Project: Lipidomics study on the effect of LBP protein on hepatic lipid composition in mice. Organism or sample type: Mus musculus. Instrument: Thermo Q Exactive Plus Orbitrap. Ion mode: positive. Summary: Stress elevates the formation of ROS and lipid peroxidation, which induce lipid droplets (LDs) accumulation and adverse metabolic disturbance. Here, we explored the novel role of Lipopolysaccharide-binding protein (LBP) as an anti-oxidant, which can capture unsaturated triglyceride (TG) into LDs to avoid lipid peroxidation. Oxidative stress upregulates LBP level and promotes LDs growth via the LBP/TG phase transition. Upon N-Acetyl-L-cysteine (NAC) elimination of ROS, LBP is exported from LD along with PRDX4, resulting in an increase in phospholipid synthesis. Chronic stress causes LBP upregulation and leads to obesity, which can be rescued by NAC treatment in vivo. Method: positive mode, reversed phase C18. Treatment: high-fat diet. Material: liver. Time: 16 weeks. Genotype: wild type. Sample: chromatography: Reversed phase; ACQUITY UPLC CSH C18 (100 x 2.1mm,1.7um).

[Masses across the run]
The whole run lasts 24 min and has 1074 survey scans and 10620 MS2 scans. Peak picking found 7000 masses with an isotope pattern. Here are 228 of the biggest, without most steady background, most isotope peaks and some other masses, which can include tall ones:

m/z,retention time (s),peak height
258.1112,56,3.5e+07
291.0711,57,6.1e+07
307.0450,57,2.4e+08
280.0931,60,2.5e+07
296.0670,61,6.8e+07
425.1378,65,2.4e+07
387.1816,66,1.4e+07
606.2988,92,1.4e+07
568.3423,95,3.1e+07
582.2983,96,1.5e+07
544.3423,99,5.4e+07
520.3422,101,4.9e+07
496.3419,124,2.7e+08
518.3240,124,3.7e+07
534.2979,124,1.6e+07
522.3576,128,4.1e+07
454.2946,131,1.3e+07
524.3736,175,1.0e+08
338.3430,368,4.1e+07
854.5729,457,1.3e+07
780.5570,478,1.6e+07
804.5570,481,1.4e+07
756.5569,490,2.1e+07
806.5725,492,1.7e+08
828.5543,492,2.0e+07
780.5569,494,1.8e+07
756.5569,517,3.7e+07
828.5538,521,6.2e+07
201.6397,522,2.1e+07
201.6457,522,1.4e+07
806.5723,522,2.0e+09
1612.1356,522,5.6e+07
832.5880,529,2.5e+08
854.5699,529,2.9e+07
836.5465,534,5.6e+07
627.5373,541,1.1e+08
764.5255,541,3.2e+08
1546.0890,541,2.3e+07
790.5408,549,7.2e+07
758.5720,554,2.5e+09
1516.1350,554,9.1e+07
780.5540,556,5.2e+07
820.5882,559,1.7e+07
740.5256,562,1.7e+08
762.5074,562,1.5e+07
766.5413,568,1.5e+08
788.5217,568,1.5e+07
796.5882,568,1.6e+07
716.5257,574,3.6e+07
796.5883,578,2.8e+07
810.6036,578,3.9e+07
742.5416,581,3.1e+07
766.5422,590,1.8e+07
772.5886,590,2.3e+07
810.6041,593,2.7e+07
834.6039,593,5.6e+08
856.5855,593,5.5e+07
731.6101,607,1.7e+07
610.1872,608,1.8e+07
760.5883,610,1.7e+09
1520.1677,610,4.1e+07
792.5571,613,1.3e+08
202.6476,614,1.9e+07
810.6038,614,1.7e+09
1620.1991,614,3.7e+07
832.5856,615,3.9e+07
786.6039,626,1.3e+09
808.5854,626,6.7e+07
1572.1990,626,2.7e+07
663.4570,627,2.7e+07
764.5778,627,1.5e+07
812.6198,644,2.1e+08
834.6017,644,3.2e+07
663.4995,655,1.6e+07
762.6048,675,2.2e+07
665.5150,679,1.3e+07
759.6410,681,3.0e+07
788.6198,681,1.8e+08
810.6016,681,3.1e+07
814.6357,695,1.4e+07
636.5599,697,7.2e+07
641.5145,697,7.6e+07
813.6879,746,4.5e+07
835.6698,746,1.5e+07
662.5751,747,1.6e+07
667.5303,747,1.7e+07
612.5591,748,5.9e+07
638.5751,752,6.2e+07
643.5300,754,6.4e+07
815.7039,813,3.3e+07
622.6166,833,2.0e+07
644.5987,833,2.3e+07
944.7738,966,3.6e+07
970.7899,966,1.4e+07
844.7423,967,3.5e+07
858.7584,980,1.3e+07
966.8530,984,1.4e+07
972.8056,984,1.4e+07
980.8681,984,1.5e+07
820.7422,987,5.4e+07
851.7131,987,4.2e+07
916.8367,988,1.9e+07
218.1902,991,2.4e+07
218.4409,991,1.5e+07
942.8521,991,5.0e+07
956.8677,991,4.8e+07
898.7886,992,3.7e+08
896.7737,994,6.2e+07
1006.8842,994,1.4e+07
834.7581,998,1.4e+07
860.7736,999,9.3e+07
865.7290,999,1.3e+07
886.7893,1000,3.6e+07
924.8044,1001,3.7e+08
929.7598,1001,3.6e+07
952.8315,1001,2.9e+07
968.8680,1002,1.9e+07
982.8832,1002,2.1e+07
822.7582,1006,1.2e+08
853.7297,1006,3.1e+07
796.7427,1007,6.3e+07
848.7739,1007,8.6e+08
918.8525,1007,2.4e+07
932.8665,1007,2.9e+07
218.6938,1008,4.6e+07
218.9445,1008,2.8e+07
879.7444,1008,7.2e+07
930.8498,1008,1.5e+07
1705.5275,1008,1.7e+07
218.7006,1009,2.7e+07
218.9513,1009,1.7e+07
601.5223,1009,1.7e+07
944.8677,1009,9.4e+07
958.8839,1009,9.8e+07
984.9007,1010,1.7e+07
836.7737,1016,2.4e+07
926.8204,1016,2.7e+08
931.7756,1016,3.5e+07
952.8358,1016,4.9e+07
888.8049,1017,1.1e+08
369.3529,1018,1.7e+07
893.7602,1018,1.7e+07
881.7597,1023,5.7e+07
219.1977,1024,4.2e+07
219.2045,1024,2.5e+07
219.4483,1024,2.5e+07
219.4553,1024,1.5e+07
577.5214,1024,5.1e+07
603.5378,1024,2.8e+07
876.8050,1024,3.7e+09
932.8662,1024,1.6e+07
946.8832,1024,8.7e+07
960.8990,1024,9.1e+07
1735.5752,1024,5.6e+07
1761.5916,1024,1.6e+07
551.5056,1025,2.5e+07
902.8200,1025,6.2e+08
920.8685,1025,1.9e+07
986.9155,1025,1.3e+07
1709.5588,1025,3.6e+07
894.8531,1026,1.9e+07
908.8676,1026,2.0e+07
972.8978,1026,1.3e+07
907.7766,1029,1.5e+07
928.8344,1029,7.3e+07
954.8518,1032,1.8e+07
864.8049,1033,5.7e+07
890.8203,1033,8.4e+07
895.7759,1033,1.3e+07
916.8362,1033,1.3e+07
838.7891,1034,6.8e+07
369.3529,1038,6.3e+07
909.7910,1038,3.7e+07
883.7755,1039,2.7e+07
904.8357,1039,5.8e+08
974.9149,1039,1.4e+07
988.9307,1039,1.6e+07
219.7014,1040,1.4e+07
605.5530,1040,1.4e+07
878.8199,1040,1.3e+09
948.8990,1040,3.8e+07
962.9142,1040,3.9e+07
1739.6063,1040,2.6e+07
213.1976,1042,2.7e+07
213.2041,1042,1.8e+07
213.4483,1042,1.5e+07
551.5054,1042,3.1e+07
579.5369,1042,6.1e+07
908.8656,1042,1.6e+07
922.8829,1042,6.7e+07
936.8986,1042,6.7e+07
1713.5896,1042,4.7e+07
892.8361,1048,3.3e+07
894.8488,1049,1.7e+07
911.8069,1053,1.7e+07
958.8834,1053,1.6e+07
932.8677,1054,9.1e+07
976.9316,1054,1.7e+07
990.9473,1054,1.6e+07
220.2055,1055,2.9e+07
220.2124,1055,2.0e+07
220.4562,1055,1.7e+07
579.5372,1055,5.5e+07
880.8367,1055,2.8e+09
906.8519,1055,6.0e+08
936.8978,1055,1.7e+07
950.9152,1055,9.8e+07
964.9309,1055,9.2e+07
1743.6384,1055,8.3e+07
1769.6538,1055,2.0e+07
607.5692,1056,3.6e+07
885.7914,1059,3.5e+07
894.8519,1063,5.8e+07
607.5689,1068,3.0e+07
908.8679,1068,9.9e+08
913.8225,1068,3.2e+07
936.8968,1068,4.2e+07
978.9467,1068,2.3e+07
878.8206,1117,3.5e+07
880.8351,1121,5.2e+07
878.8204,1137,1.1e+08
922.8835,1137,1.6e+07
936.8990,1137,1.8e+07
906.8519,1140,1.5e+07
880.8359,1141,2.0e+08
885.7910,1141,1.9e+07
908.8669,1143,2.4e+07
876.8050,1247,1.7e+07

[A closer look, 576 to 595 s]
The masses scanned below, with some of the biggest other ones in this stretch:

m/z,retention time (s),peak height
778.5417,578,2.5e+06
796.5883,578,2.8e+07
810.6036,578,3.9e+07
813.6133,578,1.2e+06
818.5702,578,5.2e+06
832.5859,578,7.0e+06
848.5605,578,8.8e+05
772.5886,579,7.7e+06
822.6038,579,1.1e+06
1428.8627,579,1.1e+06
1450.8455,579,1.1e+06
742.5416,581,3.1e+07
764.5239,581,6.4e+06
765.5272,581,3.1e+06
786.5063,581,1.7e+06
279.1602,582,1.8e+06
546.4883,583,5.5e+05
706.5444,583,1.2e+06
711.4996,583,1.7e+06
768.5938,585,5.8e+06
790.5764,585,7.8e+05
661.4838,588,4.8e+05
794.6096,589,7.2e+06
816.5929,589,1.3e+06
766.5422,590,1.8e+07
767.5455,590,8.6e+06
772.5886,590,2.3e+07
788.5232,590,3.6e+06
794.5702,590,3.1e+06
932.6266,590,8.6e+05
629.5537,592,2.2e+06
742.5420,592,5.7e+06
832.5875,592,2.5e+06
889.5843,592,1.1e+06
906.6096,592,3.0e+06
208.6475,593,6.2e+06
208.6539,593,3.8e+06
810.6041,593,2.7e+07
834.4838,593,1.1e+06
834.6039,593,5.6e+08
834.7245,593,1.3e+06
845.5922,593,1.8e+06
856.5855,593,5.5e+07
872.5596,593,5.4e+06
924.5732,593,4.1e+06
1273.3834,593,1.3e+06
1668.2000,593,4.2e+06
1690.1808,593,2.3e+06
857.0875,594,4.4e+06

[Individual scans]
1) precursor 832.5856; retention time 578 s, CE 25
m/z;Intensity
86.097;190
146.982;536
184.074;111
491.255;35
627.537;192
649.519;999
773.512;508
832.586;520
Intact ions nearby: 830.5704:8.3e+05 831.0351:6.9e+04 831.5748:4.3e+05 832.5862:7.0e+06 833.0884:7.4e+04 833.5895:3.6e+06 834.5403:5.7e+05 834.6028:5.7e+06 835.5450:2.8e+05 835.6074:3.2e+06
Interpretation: The ion is C46H84NNaO8P+.

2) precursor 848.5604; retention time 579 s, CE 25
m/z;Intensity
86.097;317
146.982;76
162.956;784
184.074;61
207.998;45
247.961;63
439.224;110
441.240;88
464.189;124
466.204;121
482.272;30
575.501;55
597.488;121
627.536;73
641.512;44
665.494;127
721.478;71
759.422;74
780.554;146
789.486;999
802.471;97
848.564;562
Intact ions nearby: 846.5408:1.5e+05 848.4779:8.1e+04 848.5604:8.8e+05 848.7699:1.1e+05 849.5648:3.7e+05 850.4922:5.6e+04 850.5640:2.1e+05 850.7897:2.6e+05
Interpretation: Comes out with scan 1, and the two masses fit one molecule, C46H84NO8P, as [M+Na]+ there and [M+K]+ here. The ion is then C46H84KNO8P+.

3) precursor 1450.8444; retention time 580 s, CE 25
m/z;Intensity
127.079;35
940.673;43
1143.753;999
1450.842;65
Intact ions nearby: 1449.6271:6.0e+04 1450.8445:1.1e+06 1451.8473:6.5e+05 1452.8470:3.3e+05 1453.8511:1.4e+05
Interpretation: Tentatively CCCCCCCCCCCCCC=CC(O)C(COC1OC(CO)C(OC2OC(CO)C(OC3OC(CO)C(O)C(O)C3NC(C)=O)C(OC3(C(=O)O)CC(O)C(NC(=O)CO)C(C(O)C(O)CO)O3)C2O)C(O)C1O)NC(=O)CCCCCCCCCCCCCCCCCCC or a related isomer (C69H125N3O27, [M+Na]+). Estimated probability 0.52. Likely class: Sphingolipids. This ion alone may not settle the call.

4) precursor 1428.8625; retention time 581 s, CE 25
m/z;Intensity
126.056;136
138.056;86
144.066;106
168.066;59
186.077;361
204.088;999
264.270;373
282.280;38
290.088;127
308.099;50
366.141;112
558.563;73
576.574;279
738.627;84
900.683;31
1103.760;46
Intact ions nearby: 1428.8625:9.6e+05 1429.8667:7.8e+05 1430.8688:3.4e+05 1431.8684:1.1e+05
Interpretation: Comes out with scan 3, and together they fit one molecule, C69H125N3O27, as [M+Na]+ there and [M+H]+ here. Tentatively CCCCCCCCCCCCCC=CC(O)C(COC1OC(CO)C(OC2OC(CO)C(OC3OC(CO)C(O)C(O)C3NC(C)=O)C(OC3(C(=O)O)CC(O)C(NC(=O)CO)C(C(O)C(O)CO)O3)C2O)C(O)C1O)NC(=O)CCCCCCCCCCCCCCCCCCC or a related isomer (C69H125N3O27, [M+H]+). Estimated probability 0.52. Likely class: Sphingolipids.
Structure candidates for C69H125N3O27 [M+H]+, most likely first: 0.41 CCCCCCCCCCCCCC=CC(O)C(COC1OC(CO)C(OC2OC(CO)C(OC3OC(CO)C(O)C(O)C3NC(C)=O)C(OC3(C(=O)O)CC(O)C(NC(=O)CO)C(C(O)C(O)CO)O3)C2O)C(O)C1O)NC(=O)CCCCCCCCCCCCCCCCCCC; 0.59 something else
Peak formulas, by exact mass: 366.141 C14H24NO10+; 204.088 C8H14NO5+; 186.077 C8H12NO4+; 168.066 C8H10NO3+; 144.066 C6H10NO3+; 138.056 C7H8NO2+; 126.056 C6H8NO2+

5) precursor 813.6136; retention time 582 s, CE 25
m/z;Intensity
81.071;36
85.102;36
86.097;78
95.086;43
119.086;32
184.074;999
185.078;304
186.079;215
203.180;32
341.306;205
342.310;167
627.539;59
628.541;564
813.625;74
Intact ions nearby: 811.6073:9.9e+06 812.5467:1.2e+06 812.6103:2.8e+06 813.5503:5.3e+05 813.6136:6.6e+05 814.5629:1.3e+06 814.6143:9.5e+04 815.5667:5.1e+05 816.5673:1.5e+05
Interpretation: Tentative composition C45H86N2O8P+.
Peak formulas, by exact mass: 813.625 C45H86N2O8P+ precursor; 627.539 C41H71O4+; 184.074 C5H15NO4P+; 95.086 C7H11+; 86.097 C5H12N+

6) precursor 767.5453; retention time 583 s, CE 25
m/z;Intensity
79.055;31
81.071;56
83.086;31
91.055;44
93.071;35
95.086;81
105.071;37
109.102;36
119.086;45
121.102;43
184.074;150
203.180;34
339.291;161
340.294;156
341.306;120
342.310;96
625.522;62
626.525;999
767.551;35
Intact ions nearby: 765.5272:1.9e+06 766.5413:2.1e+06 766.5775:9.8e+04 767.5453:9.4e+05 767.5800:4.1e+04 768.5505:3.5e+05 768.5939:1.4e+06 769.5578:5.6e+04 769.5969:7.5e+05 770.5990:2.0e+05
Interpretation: Tentative composition C43H77NO8P+. Estimated probability 0.86. Likely class: Glycerophospholipids. The selected precursor is its M+1 isotope peak.

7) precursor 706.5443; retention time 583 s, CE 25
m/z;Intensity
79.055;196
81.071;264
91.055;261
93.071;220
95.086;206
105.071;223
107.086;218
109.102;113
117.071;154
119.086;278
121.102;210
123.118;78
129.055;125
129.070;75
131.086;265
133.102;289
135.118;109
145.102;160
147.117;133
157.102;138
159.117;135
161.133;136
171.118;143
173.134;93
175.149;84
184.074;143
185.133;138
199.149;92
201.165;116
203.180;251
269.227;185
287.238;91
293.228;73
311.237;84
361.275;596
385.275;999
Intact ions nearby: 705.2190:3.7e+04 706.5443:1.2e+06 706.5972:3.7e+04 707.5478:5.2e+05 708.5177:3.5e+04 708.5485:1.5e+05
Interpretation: The ion is C45H72NO5+. Estimated probability 0.99. Likely class: Glycerolipids.
Peak formulas, by exact mass: 287.238 C20H31O+; 201.165 C15H21+; 199.149 C15H19+; 185.133 C14H17+; 175.149 C13H19+; 173.134 C13H17+; 171.118 C13H15+; 161.133 C12H17+; 159.117 C12H15+; 157.102 C12H13+; 147.117 C11H15+; 145.102 C11H13+; 135.118 C10H15+; 133.102 C10H13+; 131.086 C10H11+; 129.070 C10H9+; 129.055 C6H9O3+; 123.118 C9H15+; 121.102 C9H13+; 119.086 C9H11+; 117.071 C9H9+; 109.102 C8H13+; 107.086 C8H11+; 105.071 C8H9+; 95.086 C7H11+; 93.071 C7H9+; 91.055 C7H7+; 81.071 C6H9+; 79.055 C6H7+

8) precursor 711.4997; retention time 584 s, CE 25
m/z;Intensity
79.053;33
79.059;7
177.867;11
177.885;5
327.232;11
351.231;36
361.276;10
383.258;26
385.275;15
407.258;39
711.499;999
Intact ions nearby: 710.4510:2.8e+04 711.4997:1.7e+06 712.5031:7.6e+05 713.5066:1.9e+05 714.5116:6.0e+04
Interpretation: Ion C45H68NaO5+, likely [M+Na]+ of C45H68O5; structure open. Estimated probability 0.74.
Peak formulas, by exact mass: 711.499 C45H68NaO5+ precursor; 407.258 C25H36NaO3+; 385.275 C23H38NaO3+; 383.258 C23H36NaO3+; 361.276 C23H37O3+; 351.231 C22H32NaO2+; 327.232 C20H32NaO2+

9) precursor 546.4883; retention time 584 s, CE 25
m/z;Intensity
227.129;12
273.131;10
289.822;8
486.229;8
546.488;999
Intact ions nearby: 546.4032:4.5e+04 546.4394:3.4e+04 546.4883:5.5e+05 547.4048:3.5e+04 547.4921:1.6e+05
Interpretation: The ion is C33H65NNaO3+. This ion alone may not settle the call.

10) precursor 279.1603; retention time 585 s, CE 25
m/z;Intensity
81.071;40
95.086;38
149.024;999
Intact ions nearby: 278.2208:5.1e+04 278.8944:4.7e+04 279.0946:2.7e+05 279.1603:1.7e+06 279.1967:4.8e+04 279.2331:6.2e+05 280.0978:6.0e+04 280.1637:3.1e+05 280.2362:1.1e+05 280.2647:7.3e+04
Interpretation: Ion C16H23O4+, likely [M+H]+ of C16H22O4; structure open. Estimated probability 0.98. Likely class: Benzene and substituted derivatives.
Peak formulas, by exact mass: 149.024 C8H5O3+

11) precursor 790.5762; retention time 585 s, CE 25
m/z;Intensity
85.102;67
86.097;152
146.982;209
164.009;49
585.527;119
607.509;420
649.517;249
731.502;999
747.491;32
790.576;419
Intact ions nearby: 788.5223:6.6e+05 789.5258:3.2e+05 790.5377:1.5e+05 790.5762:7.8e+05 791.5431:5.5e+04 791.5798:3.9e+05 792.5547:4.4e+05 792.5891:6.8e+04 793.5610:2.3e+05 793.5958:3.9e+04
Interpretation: Tentative composition C44H82NNaO7P+.

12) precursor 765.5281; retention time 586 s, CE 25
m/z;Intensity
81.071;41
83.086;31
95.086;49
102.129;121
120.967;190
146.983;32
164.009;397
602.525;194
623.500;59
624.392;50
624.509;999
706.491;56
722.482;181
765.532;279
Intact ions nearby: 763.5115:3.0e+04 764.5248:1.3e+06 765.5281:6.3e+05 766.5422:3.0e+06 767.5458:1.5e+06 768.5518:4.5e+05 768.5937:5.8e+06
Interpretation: Likely the lipid PE 38:6 (C43H74NO8P, [M+H]+). The selected precursor is its M+1 isotope peak. Estimated probability 0.83.

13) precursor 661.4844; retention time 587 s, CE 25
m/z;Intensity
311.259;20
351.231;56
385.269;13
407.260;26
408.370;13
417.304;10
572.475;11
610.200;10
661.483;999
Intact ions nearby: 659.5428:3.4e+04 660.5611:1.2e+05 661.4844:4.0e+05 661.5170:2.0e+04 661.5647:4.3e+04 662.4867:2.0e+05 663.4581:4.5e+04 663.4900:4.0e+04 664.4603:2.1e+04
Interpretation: Tentative composition C41H66NaO5+. This ion alone may not settle the call.

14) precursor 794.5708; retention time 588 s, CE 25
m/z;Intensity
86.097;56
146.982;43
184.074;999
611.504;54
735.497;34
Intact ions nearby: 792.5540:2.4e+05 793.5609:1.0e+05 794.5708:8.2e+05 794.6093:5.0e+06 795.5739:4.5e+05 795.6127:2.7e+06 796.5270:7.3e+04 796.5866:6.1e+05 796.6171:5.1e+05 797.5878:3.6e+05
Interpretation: The ion is C43H82NNaO8P+. Estimated probability 0.98. Likely class: Glycerophospholipids. This ion alone may not settle the call.
Peak formulas, by exact mass: 146.982 C2H5NaO4P+; 86.097 C5H12N+

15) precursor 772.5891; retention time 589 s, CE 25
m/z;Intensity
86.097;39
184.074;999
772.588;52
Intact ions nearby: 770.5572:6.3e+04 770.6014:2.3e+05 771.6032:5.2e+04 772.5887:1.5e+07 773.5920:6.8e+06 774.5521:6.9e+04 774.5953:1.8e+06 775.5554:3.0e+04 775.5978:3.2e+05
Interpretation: Ion C43H83NO8P+, likely [M+H]+ of C43H82NO8P; structure open. Estimated probability 0.99. Likely class: Glycerophospholipids.
Peak formulas, by exact mass: 772.588 C43H83NO8P+ precursor; 184.074 C5H15NO4P+

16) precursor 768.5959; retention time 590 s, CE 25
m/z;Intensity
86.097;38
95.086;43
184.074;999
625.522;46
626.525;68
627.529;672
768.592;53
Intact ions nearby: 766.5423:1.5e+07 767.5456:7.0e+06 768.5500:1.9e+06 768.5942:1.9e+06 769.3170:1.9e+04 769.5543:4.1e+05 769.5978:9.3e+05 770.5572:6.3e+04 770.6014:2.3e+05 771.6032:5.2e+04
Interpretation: Tentative composition C44H83NO7P+. Estimated probability 0.89. Likely class: Glycerophospholipids. The spectrum may be mixed.
Peak formulas, by exact mass: 768.592 C44H83NO7P+ precursor; 625.522 C34H74O7P+; 184.074 C5H15NO4P+; 95.086 C7H11+

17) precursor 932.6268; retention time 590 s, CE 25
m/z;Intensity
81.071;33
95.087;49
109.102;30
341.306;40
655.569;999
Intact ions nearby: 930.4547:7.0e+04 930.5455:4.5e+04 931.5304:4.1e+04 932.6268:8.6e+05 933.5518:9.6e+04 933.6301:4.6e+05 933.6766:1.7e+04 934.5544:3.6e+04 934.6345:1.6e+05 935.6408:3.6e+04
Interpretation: Ion C49H91NO13P+, likely [M+NH4]+ of C49H87O13P; structure open. Estimated probability 0.97. Likely class: Glycerophospholipids.
Peak formulas, by exact mass: 655.569 C43H75O4+; 95.087 C7H11+

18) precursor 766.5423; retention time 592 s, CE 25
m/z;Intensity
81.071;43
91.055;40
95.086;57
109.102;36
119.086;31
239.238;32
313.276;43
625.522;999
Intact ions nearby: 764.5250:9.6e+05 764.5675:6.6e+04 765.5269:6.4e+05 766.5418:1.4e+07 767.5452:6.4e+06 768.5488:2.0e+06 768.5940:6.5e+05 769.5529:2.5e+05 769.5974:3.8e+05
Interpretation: Fragments are those of a phosphatidylethanolamine. Mass fits PE 38:5, C43H76NO8P, as [M+H]+.
Peak formulas, by exact mass: 313.276 C19H37O3+; 95.086 C7H11+; 91.055 C7H7+; 81.071 C6H9+

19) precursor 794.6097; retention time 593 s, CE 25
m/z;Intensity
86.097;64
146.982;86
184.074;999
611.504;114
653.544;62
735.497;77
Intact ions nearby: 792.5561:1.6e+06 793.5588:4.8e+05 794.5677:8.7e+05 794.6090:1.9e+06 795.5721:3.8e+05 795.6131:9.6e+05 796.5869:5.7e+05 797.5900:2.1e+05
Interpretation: Ion C46H85NO7P+, likely [M+H]+ of C46H84NO7P; structure open. Estimated probability 0.93. Likely class: Glycerophospholipids.
Peak formulas, by exact mass: 611.504 C33H72O7P+; 184.074 C5H15NO4P+; 86.097 C5H12N+

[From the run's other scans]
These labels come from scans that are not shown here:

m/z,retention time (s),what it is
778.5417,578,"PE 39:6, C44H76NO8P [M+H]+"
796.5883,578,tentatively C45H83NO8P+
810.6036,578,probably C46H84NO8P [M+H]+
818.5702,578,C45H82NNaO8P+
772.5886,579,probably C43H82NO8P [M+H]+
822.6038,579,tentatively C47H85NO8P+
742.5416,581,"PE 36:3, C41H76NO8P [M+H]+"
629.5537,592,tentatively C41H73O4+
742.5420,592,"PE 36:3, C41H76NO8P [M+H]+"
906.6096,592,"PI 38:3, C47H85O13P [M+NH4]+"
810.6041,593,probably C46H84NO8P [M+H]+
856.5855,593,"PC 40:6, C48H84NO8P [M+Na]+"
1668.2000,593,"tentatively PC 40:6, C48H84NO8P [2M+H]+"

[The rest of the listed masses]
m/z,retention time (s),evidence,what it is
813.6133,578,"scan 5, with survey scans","probably an isotope peak of 810.6036, and not the ion that its scan alone suggests"
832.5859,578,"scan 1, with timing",probably [M+Na]+ of the molecule that gives 810.6036 (C46H84NO8P)
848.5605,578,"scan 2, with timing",probably [M+K]+ of the molecule that gives 810.6036 (C46H84NO8P)
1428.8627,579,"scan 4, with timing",probably [M+H]+ of the molecule that gives 1450.8455 (C69H125N3O27)
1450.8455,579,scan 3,"tentatively CCCCCCCCCCCCCC=CC(O)C(COC1OC(CO)C(OC2OC(CO)C(OC3OC(CO)C(O)C(O)C3NC(C)=O)C(OC3(C(=O)O)CC(O)C(NC(=O)CO)C(C(O)C(O)CO)O3)C2O)C(O)C1O)NC(=O)CCCCCCCCCCCCCCCCCCC or an isomer, C69H125N3O27 [M+Na]+"
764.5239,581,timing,probably [M+Na]+ of the molecule that gives 742.5416 (PE 36:3)
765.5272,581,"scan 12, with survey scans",probably an isotope peak of 764.5239
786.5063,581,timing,probably [M+2Na-H]+ of the molecule that gives 742.5416 (PE 36:3)
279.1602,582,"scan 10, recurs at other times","probably C16H22O4 [M+H]+ (perhaps background, or a peak's tail)"
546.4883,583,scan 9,probably C33H65NNaO3+
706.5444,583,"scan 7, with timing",probably [M+NH4]+ of the molecule that gives 711.4996 (C45H68O5)
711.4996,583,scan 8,probably C45H68O5 [M+Na]+
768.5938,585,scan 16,tentatively C44H83NO7P+ (the spectrum may be mixed)
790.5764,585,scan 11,tentatively C44H82NNaO7P+
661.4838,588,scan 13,tentatively C41H66NaO5+
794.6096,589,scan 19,probably C46H84NO7P [M+H]+
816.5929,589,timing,probably [M+Na]+ of the molecule that gives 794.6096 (C46H84NO7P)
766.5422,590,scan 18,"PE 38:5, C43H76NO8P [M+H]+"
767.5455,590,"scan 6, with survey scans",probably an isotope peak of 766.5422
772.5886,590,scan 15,probably C43H82NO8P [M+H]+
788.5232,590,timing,probably [M+Na]+ of the molecule that gives 766.5422 (PE 38:5)
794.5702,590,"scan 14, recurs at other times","probably C43H82NNaO8P+ (perhaps background, or a peak's tail)"
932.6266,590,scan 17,probably C49H87O13P [M+NH4]+
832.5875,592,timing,probably [M+Na]+ of the molecule that gives 810.6041 (C46H84NO8P)
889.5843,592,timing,probably [M+H]+ of the molecule that gives 906.6096 (PI 38:3)
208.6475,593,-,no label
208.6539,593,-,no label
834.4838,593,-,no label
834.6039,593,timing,probably [M+H]+ of the molecule that gives 856.5855 (PC 40:6)
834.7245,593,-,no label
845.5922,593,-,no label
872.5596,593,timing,probably [M+K]+ of the molecule that gives 856.5855 (PC 40:6)
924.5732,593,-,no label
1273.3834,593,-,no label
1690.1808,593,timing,probably [2M+Na]+ of the molecule that gives 856.5855 (PC 40:6)
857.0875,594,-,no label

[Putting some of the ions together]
- At 578 s, 3 masses probably come from one molecule, C46H84NO8P: 810.6036 [M+H]+, 832.5859 [M+Na]+ and 848.5605 [M+K]+.
- At 579 s, 2 masses probably come from one molecule, tentatively CCCCCCCCCCCCCC=CC(O)C(COC1OC(CO)C(OC2OC(CO)C(OC3OC(CO)C(O)C(O)C3NC(C)=O)C(OC3(C(=O)O)CC(O)C(NC(=O)CO)C(C(O)C(O)CO)O3)C2O)C(O)C1O)NC(=O)CCCCCCCCCCCCCCCCCCC or an isomer (C69H125N3O27): 1450.8455 [M+Na]+ and 1428.8627 [M+H]+.
- At 581 s, 3 masses probably come from one molecule, PE 36:3 (C41H76NO8P): 742.5416 [M+H]+, 764.5239 [M+Na]+ and 786.5063 [M+2Na-H]+.
- At 583 s, 2 masses probably come from one molecule, C45H68O5: 711.4996 [M+Na]+ and 706.5444 [M+NH4]+.
- At 589 s, 2 masses probably come from one molecule, C46H84NO7P: 794.6096 [M+H]+ and 816.5929 [M+Na]+.
- At 590 s, 2 masses probably come from one molecule, PE 38:5 (C43H76NO8P): 766.5422 [M+H]+ and 788.5232 [M+Na]+.
- At 592 s, 2 masses probably come from one molecule, PI 38:3 (C47H85O13P): 906.6096 [M+NH4]+ and 889.5843 [M+H]+.
- At 593 s, 4 masses probably come from one molecule, PC 40:6 (C48H84NO8P): 856.5855 [M+Na]+, 834.6039 [M+H]+, 872.5596 [M+K]+ and 1690.1808 [2M+Na]+.
- At 593 s, 2 masses probably come from one molecule, C46H84NO8P: 810.6041 [M+H]+ and 832.5875 [M+Na]+.